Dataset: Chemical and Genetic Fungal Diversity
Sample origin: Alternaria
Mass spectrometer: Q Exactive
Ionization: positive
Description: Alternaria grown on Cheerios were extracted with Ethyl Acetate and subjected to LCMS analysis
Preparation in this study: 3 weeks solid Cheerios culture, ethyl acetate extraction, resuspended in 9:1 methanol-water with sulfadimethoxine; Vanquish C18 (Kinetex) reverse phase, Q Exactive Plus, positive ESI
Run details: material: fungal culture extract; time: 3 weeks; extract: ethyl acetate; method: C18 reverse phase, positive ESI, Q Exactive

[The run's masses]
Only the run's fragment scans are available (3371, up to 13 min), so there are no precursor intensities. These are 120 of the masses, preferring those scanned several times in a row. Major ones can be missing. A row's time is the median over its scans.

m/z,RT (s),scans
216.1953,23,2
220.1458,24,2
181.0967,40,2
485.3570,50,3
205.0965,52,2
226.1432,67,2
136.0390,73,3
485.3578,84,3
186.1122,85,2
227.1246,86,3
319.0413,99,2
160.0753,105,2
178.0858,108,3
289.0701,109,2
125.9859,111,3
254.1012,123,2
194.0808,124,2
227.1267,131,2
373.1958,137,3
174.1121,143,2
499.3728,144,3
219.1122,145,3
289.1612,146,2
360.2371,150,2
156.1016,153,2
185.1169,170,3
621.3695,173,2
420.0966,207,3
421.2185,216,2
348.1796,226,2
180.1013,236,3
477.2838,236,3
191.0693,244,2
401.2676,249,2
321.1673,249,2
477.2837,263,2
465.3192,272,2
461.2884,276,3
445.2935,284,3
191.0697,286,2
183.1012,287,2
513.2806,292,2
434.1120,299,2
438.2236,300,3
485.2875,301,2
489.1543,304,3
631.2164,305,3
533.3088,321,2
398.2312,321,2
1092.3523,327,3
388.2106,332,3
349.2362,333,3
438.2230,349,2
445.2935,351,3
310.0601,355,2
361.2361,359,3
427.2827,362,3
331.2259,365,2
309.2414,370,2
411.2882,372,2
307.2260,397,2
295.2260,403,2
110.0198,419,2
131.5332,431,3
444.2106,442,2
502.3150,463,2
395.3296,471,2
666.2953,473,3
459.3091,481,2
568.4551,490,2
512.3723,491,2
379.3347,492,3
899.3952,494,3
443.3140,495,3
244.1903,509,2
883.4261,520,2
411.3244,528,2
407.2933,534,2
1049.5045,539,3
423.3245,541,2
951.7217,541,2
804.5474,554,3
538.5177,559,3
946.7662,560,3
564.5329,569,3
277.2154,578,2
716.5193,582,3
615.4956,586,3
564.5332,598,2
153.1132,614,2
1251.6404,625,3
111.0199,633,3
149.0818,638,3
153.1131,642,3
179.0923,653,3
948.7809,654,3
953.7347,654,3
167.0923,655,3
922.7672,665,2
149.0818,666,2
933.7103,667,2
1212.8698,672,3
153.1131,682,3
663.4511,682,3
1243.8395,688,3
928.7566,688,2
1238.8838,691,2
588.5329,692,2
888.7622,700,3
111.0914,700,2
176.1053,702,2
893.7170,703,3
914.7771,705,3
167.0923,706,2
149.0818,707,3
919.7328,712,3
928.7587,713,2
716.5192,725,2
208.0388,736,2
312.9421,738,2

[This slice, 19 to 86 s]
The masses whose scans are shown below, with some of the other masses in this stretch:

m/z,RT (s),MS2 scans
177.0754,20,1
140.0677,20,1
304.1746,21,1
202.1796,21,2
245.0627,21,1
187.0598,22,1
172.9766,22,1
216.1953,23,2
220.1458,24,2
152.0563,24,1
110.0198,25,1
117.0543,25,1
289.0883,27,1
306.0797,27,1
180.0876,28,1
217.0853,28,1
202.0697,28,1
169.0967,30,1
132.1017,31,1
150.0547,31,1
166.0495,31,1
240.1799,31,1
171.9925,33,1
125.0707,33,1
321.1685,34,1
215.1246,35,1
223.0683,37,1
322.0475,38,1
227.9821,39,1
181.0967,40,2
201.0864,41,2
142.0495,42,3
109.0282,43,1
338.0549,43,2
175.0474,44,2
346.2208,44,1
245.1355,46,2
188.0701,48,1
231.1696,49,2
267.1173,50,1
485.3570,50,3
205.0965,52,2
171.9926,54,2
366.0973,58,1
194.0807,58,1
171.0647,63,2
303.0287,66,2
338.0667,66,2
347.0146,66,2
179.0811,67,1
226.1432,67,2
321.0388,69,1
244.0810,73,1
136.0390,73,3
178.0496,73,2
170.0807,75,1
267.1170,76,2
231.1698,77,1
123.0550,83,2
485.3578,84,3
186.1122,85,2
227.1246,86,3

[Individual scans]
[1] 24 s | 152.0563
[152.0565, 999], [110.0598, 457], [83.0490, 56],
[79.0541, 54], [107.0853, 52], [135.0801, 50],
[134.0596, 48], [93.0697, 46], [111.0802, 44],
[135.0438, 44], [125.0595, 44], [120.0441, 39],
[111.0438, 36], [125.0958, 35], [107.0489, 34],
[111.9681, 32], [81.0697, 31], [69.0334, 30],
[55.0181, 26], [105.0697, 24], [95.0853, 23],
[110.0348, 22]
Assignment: Best ion formula, uncertain: C5H6N5O+.

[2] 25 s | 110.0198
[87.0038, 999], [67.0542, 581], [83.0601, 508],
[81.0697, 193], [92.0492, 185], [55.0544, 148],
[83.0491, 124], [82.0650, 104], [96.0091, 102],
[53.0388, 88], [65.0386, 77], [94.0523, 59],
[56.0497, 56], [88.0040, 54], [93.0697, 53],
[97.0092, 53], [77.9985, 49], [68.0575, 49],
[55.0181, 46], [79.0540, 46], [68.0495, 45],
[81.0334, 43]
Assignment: Low-mass fragments fit 65.0386 C5H5+. No formula scored well. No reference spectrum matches.

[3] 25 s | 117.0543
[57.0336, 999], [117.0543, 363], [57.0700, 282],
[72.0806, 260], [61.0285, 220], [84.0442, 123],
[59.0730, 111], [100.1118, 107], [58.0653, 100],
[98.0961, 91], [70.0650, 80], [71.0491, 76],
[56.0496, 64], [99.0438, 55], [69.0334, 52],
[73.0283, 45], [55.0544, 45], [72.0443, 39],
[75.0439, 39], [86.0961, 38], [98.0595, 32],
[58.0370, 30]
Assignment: Ion C5H9O3+, likely [M+H]+ of C5H8O3; structure open.
Fragment ions: 117.0543 = C5H9O3+ precursor | 99.0438 = C5H7O2+ loss of H2O | 73.0283 = C3H5O2+ loss of C2H4O | 71.0491 = C4H7O+ loss of CH2O2 | 69.0334 = C4H5O+ loss of CH4O2 | 61.0285 = C2H5O2+ loss of C3H4O | 57.0336 = C3H5O+ loss of C2H4O2 | 55.0544 = C4H7+ loss of CH2O3

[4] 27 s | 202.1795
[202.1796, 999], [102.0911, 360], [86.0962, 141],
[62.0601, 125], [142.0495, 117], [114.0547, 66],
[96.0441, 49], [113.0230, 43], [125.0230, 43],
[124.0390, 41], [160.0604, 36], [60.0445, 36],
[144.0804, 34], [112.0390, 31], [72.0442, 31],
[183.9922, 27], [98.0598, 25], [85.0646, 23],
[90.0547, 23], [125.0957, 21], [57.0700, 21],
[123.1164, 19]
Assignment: Tentatively 4-Hydroxy-1-(2-hydroxyethyl)-2,2,6,6-tetramethylpiperidine, CC1(C)CC(O)CC(C)(C)N1CCO (C11H23NO2, [M+H]+).
Fragment ions: 202.1796 = C11H24NO2+ precursor | 125.0957 = C8H13O+ | 123.1164 = C9H15+ | 102.0911 = C5H12NO+ | 98.0598 = C5H8NO+ | 90.0547 = C3H8NO2+ | 86.0962 = C5H12N+ | 85.0646 = C5H9O+ | 72.0442 = C3H6NO+ | 62.0601 = C2H8NO+ | 60.0445 = C2H6NO+ | 57.0700 = C4H9+
Candidates for C11H23NO2 [M+H]+, with the chance of each: 4-Hydroxy-1-(2-hydroxyethyl)-2,2,6,6-tetramethylpiperidine, CC1(C)CC(O)CC(C)(C)N1CCO 0.53 | other 0.47

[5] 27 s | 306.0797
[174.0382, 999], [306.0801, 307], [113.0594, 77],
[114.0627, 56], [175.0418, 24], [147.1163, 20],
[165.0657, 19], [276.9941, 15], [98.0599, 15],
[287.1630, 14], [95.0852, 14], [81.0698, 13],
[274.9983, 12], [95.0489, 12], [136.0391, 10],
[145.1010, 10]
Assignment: [M+Na]+ of C10H13N5O5; probably Guanosine, Nc1nc2c(ncn2C2OC(CO)C(O)C2O)c(=O)[nH]1 or a near isomer. Likely class: Purine nucleosides.
Fragment ions: 306.0801 = C10H13N5NaO5+ precursor | 174.0382 = C5H5N5NaO+ | 113.0594 = C6H9O2+
Candidates for C10H13N5O5 [M+Na]+, with the chance of each: Guanosine, Nc1nc2c(ncn2C2OC(CO)C(O)C2O)c(=O)[nH]1 0.38 | other 0.62

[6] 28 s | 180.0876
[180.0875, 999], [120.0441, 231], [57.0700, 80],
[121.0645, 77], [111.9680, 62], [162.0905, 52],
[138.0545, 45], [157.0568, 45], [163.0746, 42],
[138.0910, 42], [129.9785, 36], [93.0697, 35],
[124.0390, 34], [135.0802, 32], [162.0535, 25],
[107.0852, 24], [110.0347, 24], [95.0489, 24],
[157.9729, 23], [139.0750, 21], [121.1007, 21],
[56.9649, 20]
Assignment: Best ion formula, uncertain: C7H10N5O+. The call may need more than this one scan.

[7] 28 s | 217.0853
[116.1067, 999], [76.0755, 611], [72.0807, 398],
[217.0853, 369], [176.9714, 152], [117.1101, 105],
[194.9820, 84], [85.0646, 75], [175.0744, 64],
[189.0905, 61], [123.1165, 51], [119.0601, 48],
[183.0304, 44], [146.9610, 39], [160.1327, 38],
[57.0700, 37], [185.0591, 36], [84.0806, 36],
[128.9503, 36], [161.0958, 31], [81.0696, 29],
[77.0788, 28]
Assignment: Best ion formula, uncertain: C13H13O3+. This ion alone may not settle the call.

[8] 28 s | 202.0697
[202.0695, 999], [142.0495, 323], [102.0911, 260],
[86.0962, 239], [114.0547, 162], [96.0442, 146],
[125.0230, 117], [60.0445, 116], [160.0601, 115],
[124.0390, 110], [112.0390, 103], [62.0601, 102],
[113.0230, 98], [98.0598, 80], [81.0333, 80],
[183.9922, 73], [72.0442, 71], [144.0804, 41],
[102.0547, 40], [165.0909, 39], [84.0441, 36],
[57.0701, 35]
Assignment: Best ion formula, uncertain: C8H12NO5+.
Fragment ions: 202.0695 = C8H12NO5+ precursor | 160.0601 = C6H10NO4+ loss of C2H2O | 142.0495 = C6H8NO3+ loss of C2H4O2 | 125.0230 = C6H5O3+ loss of C2H7NO2 | 124.0390 = C6H6NO2+ loss of C2H6O3 | 114.0547 = C5H8NO2+ loss of C3H4O3 | 113.0230 = C5H5O3+ loss of C3H7NO2 | 112.0390 = C5H6NO2+ loss of C3H6O3 | 102.0911 = C5H12NO+ loss of C3O4 | 102.0547 = C4H8NO2+ | 98.0598 = C5H8NO+ | 96.0442 = C5H6NO+ | 86.0962 = C5H12N+ | 84.0441 = C4H6NO+ | 81.0333 = C5H5O+ | 72.0442 = C3H6NO+ | 62.0601 = C2H8NO+ | 60.0445 = C2H6NO+ | 57.0701 = C4H9+
Candidates for C8H13NO6 [M+H-H2O]+, with the chance of each: CC(=O)NC1C(=O)OC(CO)C(O)C1O 0.17 | other 0.83

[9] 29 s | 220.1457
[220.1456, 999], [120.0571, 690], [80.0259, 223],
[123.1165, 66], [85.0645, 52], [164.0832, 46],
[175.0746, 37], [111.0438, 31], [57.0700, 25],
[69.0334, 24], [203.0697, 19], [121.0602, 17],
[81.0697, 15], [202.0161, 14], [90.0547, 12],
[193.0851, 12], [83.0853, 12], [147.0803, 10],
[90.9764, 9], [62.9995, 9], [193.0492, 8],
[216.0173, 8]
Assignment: Ion C11H23ClNO+, likely [M+H]+ of C11H22ClNO; structure open. Likely class: Piperidines.
Fragment ions: 220.1456 = C11H23ClNO+ precursor | 164.0832 = C7H15ClNO+ loss of C4H8 | 123.1165 = C9H15+ | 120.0571 = C5H11ClN+ | 85.0645 = C5H9O+ | 80.0259 = C2H7ClN+
Candidates for C11H22ClNO [M+H]+, with the chance of each: CC1(C)CC(O)CC(C)(C)N1CCCl (in silico) 0.18 | other 0.82

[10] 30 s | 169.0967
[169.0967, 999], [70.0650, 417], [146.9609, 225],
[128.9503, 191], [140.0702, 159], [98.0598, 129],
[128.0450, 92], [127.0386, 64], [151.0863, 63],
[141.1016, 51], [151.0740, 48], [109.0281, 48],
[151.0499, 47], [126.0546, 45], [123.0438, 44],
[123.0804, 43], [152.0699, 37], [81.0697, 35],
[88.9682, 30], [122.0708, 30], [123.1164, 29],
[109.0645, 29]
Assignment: Tentatively Cyclo(-Ala-Pro), CC1N=C(O)C2CCCN2C1=O (C8H12N2O2, [M+H]+).
Fragment ions: 169.0967 = C8H13N2O2+ precursor | 152.0699 = C8H10NO2+ loss of NH3 | 151.0863 = C8H11N2O+ loss of H2O | 141.1016 = C7H13N2O+ loss of CO | 140.0702 = C7H10NO2+ loss of CH3N | 126.0546 = C6H8NO2+ loss of C2H5N | 123.0438 = C7H7O2+ loss of CH6N2 | 109.0645 = C7H9O+ loss of CH4N2O | 109.0281 = C6H5O2+ loss of C2H8N2 | 98.0598 = C5H8NO+ loss of C3H5NO | 81.0697 = C6H9+ loss of C2H4N2O2 | 70.0650 = C4H8N+ loss of C4H5NO2
Candidates for C8H12N2O2 [M+H]+, with the chance of each: Cyclo(-Ala-Pro), CC1N=C(O)C2CCCN2C1=O 0.62 | other 0.38

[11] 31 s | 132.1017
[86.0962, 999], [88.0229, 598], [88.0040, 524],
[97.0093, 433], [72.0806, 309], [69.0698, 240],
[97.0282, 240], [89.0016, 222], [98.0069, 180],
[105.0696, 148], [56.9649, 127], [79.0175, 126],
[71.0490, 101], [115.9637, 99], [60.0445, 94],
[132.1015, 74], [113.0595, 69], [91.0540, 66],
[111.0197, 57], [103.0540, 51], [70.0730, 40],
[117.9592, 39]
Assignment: [M+H]+ of C6H13NO2; a weak lead is Leucine, CC(C)CC(N)C(=O)O or something close to it. Much of the strong signal is not assigned to this ion.

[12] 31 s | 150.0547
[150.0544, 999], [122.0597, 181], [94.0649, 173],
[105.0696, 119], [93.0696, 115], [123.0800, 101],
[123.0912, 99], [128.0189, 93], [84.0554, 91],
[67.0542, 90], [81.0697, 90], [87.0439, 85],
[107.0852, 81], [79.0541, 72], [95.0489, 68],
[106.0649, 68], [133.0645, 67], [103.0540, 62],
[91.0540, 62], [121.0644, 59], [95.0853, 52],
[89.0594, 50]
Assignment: Best ion formula, uncertain: C8H8NO2+.

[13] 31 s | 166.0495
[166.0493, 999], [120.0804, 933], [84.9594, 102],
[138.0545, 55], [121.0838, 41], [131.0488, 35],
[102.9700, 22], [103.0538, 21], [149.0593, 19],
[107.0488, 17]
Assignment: Best ion formula, uncertain: C8H8NO3+. This scan alone may not settle the call. Much of the strong signal is not assigned to this ion.

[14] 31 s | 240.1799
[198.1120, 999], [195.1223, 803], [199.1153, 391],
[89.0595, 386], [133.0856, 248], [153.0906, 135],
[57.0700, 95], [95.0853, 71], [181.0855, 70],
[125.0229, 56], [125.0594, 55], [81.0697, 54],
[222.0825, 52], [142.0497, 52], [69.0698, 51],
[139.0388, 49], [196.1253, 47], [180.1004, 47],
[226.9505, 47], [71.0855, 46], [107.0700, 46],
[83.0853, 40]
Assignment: Best ion formula, uncertain: C10H26NO5+. This scan alone may not settle the call. Much of the strong signal is not assigned to this ion.

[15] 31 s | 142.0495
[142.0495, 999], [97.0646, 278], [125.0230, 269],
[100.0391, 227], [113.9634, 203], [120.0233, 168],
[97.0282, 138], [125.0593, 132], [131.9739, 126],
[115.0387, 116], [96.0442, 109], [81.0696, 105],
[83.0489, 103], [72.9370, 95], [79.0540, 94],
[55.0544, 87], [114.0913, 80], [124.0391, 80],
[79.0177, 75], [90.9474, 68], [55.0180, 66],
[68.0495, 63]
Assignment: Ion formula C6H8NO3+; adduct and structure open. This scan alone may not settle the call.

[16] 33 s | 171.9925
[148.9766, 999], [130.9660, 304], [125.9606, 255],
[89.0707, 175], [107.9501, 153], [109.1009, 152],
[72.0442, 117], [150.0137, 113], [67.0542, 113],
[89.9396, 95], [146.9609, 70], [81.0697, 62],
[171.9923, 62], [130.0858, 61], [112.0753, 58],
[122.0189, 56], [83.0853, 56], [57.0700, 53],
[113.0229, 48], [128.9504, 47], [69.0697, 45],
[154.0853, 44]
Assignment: Likely inorganic or metal-containing ion.

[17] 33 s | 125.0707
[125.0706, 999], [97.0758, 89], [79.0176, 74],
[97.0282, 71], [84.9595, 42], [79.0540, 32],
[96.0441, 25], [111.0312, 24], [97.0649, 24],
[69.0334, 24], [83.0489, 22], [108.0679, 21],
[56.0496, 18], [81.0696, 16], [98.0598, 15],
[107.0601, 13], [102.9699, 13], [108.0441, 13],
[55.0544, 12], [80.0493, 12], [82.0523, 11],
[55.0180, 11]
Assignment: Ion C6H9N2O+, likely [M+H]+ of C6H8N2O; structure open.
Fragment ions: 125.0706 = C6H9N2O+ precursor | 108.0679 = C6H8N2+• | 108.0441 = C6H6NO+ loss of NH3 | 107.0601 = C6H7N2+ loss of H2O | 98.0598 = C5H8NO+ loss of HCN | 97.0758 = C5H9N2+ loss of CO | 96.0441 = C5H6NO+ loss of CH3N | 83.0489 = C5H7O+ loss of CH2N2 | 80.0493 = C5H6N+ loss of CH3NO | 79.0176 = C5H3O+ loss of CH6N2 | 69.0334 = C4H5O+ loss of C2H4N2 | 56.0496 = C3H6N+ loss of C3H3NO | 55.0544 = C4H7+ loss of C2H2N2O | 55.0180 = C3H3O+ loss of C3H6N2

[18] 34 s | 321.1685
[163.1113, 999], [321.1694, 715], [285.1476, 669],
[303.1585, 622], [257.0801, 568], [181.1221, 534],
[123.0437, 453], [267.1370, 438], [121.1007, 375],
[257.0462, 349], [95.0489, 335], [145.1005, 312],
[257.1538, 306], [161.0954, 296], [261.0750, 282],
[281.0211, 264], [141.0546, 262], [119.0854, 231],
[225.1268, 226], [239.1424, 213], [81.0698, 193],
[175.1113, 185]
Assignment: Ion C18H25O5+, likely [M+H]+ of C18H24O5; structure open. This scan alone may not settle the call.
Fragment ions: 321.1694 = C18H25O5+ precursor | 303.1585 = C18H23O4+ loss of H2O | 285.1476 = C18H21O3+ loss of 2 H2O | 267.1370 = C18H19O2+ loss of 3 H2O | 257.1538 = C17H21O2+ loss of CH2O2 + H2O | 239.1424 = C17H19O+ | 225.1268 = C16H17O+ | 181.1221 = C11H17O2+ | 175.1113 = C12H15O+ | 163.1113 = C11H15O+ | 161.0954 = C11H13O+ | 145.1005 = C11H13+ | 141.0546 = C7H9O3+ | 123.0437 = C7H7O2+ | 121.1007 = C9H13+ | 119.0854 = C9H11+ | 95.0489 = C6H7O+ | 81.0698 = C6H9+

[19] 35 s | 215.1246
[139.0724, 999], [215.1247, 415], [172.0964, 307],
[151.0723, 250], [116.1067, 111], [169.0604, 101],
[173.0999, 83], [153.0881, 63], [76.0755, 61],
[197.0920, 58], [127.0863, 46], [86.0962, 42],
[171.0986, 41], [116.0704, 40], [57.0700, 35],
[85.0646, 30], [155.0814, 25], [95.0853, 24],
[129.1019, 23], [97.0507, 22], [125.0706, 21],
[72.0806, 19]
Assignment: Tentatively 2-N,4-N-bis(methoxymethyl)-1,3,5-triazine-2,4,6-triamine, COCNc1nc(N)nc(NCOC)n1 (C7H14N6O2, [M+H]+). Likely class: Triazines.
Fragment ions: 215.1247 = C7H15N6O2+ precursor | 76.0755 = C3H10NO+
Candidates for C7H14N6O2 [M+H]+, with the chance of each: 2-N,4-N-bis(methoxymethyl)-1,3,5-triazine-2,4,6-triamine, COCNc1nc(N)nc(NCOC)n1 0.65 | 2-N,2-N-bis(methoxymethyl)-1,3,5-triazine-2,4,6-triamine, COCN(COC)c1nc(N)nc(N)n1 0.10 | other 0.25

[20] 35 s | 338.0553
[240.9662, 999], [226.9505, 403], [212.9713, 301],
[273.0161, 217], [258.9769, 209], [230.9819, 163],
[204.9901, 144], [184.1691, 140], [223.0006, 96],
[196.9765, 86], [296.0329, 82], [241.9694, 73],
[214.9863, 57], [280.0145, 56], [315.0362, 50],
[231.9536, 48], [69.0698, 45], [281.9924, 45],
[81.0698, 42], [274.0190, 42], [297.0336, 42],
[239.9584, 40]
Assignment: Probably not a sample metabolite as such: iron adduct ion, FeC13H18N2O5+.

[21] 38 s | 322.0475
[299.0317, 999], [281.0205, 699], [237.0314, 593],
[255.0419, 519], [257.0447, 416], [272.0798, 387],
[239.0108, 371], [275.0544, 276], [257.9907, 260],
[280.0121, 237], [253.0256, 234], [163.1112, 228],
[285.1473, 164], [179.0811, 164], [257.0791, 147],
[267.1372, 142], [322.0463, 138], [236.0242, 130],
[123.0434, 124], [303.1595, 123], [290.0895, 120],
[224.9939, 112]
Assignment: Probably not a sample metabolite as such: iron adduct ion, FeC12H19O5Na+.

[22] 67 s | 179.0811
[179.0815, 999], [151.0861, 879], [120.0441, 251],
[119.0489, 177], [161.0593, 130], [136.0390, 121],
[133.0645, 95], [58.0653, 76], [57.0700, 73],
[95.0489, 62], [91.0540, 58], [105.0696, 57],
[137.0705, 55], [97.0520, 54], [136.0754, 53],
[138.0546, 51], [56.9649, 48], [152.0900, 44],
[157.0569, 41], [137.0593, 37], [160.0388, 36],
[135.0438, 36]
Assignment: Best ion formula, uncertain: C9H11N2O2+.
Fragment ions: 179.0815 = C9H11N2O2+ precursor | 151.0861 = C8H11N2O+ loss of CO | 138.0546 = C7H8NO2+ loss of C2H3N | 137.0705 = C7H9N2O+ loss of C2H2O | 137.0593 = C8H9O2+ loss of CH2N2 | 136.0754 = C8H10NO+ loss of HNCO | 136.0390 = C7H6NO2+ loss of C2H5N | 135.0438 = C8H7O2+ loss of CH4N2 | 120.0441 = C7H6NO+ loss of C2H5NO | 119.0489 = C8H7O+ loss of CH4N2O | 105.0696 = C8H9+ loss of CH2N2O2 | 95.0489 = C6H7O+ loss of C3H4N2O | 91.0540 = C7H7+ loss of C2H4N2O2 | 58.0653 = C3H8N+

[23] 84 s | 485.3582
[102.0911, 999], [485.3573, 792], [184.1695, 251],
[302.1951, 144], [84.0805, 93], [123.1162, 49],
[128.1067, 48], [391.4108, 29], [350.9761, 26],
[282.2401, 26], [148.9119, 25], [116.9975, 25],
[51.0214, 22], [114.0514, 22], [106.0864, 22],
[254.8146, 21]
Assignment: Likely CC1(C)CC(OC(=O)CCC(=O)OC2CC(C)(C)N(CCO)C(C)(C)C2)CC(C)(C)N1CCO (C26H48N2O6, [M+H]+). Likely class: Piperidines.
Fragment ions: 485.3573 = C26H49N2O6+ precursor | 302.1951 = C15H28NO5+ (*OC(=O)CCC(=O)OC1CC(C)(C)N(CCO)C(C)(C)C1) | 184.1695 = C11H22NO+ (*C1CC(C)(C)N(CCO)C(C)(C)C1) | 128.1067 = C7H14NO+ | 123.1162 = C9H15+ | 102.0911 = C5H12NO+ | 84.0805 = C5H10N+ tetrahydropyridinium (piperidine type)
Candidates for C26H48N2O6 [M+H]+, with the chance of each: CC1(C)CC(OC(=O)CCC(=O)OC2CC(C)(C)N(CCO)C(C)(C)C2)CC(C)(C)N1CCO 0.71 | CCON1C(C)(C)CC(OC(=O)CCC(=O)OC2CC(C)(C)N(OCC)C(C)(C)C2)CC1(C)C 0.04 | other 0.25

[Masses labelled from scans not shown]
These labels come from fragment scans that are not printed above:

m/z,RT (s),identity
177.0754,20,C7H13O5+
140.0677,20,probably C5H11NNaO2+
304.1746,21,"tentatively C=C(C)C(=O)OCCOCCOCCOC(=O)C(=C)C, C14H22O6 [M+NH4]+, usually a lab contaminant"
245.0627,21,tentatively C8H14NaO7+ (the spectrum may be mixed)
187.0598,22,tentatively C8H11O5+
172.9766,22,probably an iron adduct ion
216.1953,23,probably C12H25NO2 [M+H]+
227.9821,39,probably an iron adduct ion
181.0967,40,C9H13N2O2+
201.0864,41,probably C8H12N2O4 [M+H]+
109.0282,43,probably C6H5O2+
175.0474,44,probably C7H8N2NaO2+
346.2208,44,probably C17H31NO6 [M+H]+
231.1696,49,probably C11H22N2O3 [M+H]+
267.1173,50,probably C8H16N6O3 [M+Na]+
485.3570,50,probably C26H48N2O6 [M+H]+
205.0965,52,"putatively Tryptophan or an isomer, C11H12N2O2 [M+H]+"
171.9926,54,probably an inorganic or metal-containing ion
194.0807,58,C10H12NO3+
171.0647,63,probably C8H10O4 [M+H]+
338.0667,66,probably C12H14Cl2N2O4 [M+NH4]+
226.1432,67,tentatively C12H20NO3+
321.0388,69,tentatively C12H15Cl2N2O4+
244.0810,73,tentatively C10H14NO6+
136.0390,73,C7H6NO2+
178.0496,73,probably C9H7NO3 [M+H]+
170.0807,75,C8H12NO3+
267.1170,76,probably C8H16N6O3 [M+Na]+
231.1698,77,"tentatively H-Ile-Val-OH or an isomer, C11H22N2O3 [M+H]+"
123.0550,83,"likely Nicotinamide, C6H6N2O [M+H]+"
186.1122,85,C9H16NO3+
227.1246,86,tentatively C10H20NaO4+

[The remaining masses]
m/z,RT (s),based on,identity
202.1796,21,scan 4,"tentatively 4-Hydroxy-1-(2-hydroxyethyl)-2,2,6,6-tetramethylpiperidine, C11H23NO2 [M+H]+, usually a lab contaminant"
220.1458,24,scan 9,probably C11H22ClNO [M+H]+
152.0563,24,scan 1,tentatively C5H6N5O+
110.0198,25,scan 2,unlabelled
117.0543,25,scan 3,probably C5H8O3 [M+H]+
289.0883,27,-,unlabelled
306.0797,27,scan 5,"likely Guanosine or an isomer, C10H13N5O5 [M+Na]+"
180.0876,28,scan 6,tentatively C7H10N5O+
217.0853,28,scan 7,tentatively C13H13O3+
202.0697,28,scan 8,tentatively C8H12NO5+
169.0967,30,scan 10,"tentatively Cyclo(-Ala-Pro), C8H12N2O2 [M+H]+"
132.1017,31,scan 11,"tentatively Leucine or an isomer, C6H13NO2 [M+H]+ (the spectrum may be mixed)"
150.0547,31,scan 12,tentatively C8H8NO2+
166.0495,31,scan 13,tentatively C8H8NO3+ (the spectrum may be mixed)
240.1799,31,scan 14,tentatively C10H26NO5+ (the spectrum may be mixed)
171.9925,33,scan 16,probably an inorganic or metal-containing ion
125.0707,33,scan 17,probably C6H8N2O [M+H]+
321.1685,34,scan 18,probably C18H24O5 [M+H]+
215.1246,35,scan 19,"tentatively 2-N,4-N-bis(methoxymethyl)-1,3,5-triazine-2,4,6-triamine, C7H14N6O2 [M+H]+, usually a lab contaminant"
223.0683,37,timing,probably [M+Na]+ of the molecule that gives 201.0864 (C8H12N2O4)
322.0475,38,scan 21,probably an iron adduct ion
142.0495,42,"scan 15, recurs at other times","probably C6H8NO3+ (perhaps background, or a peak's tail)"
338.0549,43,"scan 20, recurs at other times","probably an iron adduct ion (perhaps background, or a peak's tail)"
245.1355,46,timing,probably [M+H]+ of the molecule that gives 267.1173 (C8H16N6O3)
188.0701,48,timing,probably [M+H-NH3]+ of the molecule that gives 205.0965 (putatively Tryptophan or an isomer)
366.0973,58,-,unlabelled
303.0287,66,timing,probably [M+H-H2O]+ of the molecule that gives 338.0667 (C12H14Cl2N2O4)
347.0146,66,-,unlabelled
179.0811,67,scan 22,tentatively C9H11N2O2+
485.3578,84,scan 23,"likely CC1(C)CC(OC(=O)CCC(=O)OC2CC(C)(C)N(CCO)C(C)(C)C2)CC(C)(C)N1CCO, C26H48N2O6 [M+H]+, usually a lab contaminant"

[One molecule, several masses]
- At 41 s, 2 masses probably come from one molecule, C8H12N2O4: 201.0864 [M+H]+ and 223.0683 [M+Na]+.
- At 50 s, 2 masses probably come from one molecule, C8H16N6O3: 267.1173 [M+Na]+ and 245.1355 [M+H]+.
- At 52 s, 2 masses probably come from one molecule, putatively Tryptophan or an isomer (C11H12N2O2): 205.0965 [M+H]+ and 188.0701 [M+H-NH3]+.
- At 66 s, 2 masses probably come from one molecule, C12H14Cl2N2O4: 338.0667 [M+NH4]+ and 303.0287 [M+H-H2O]+.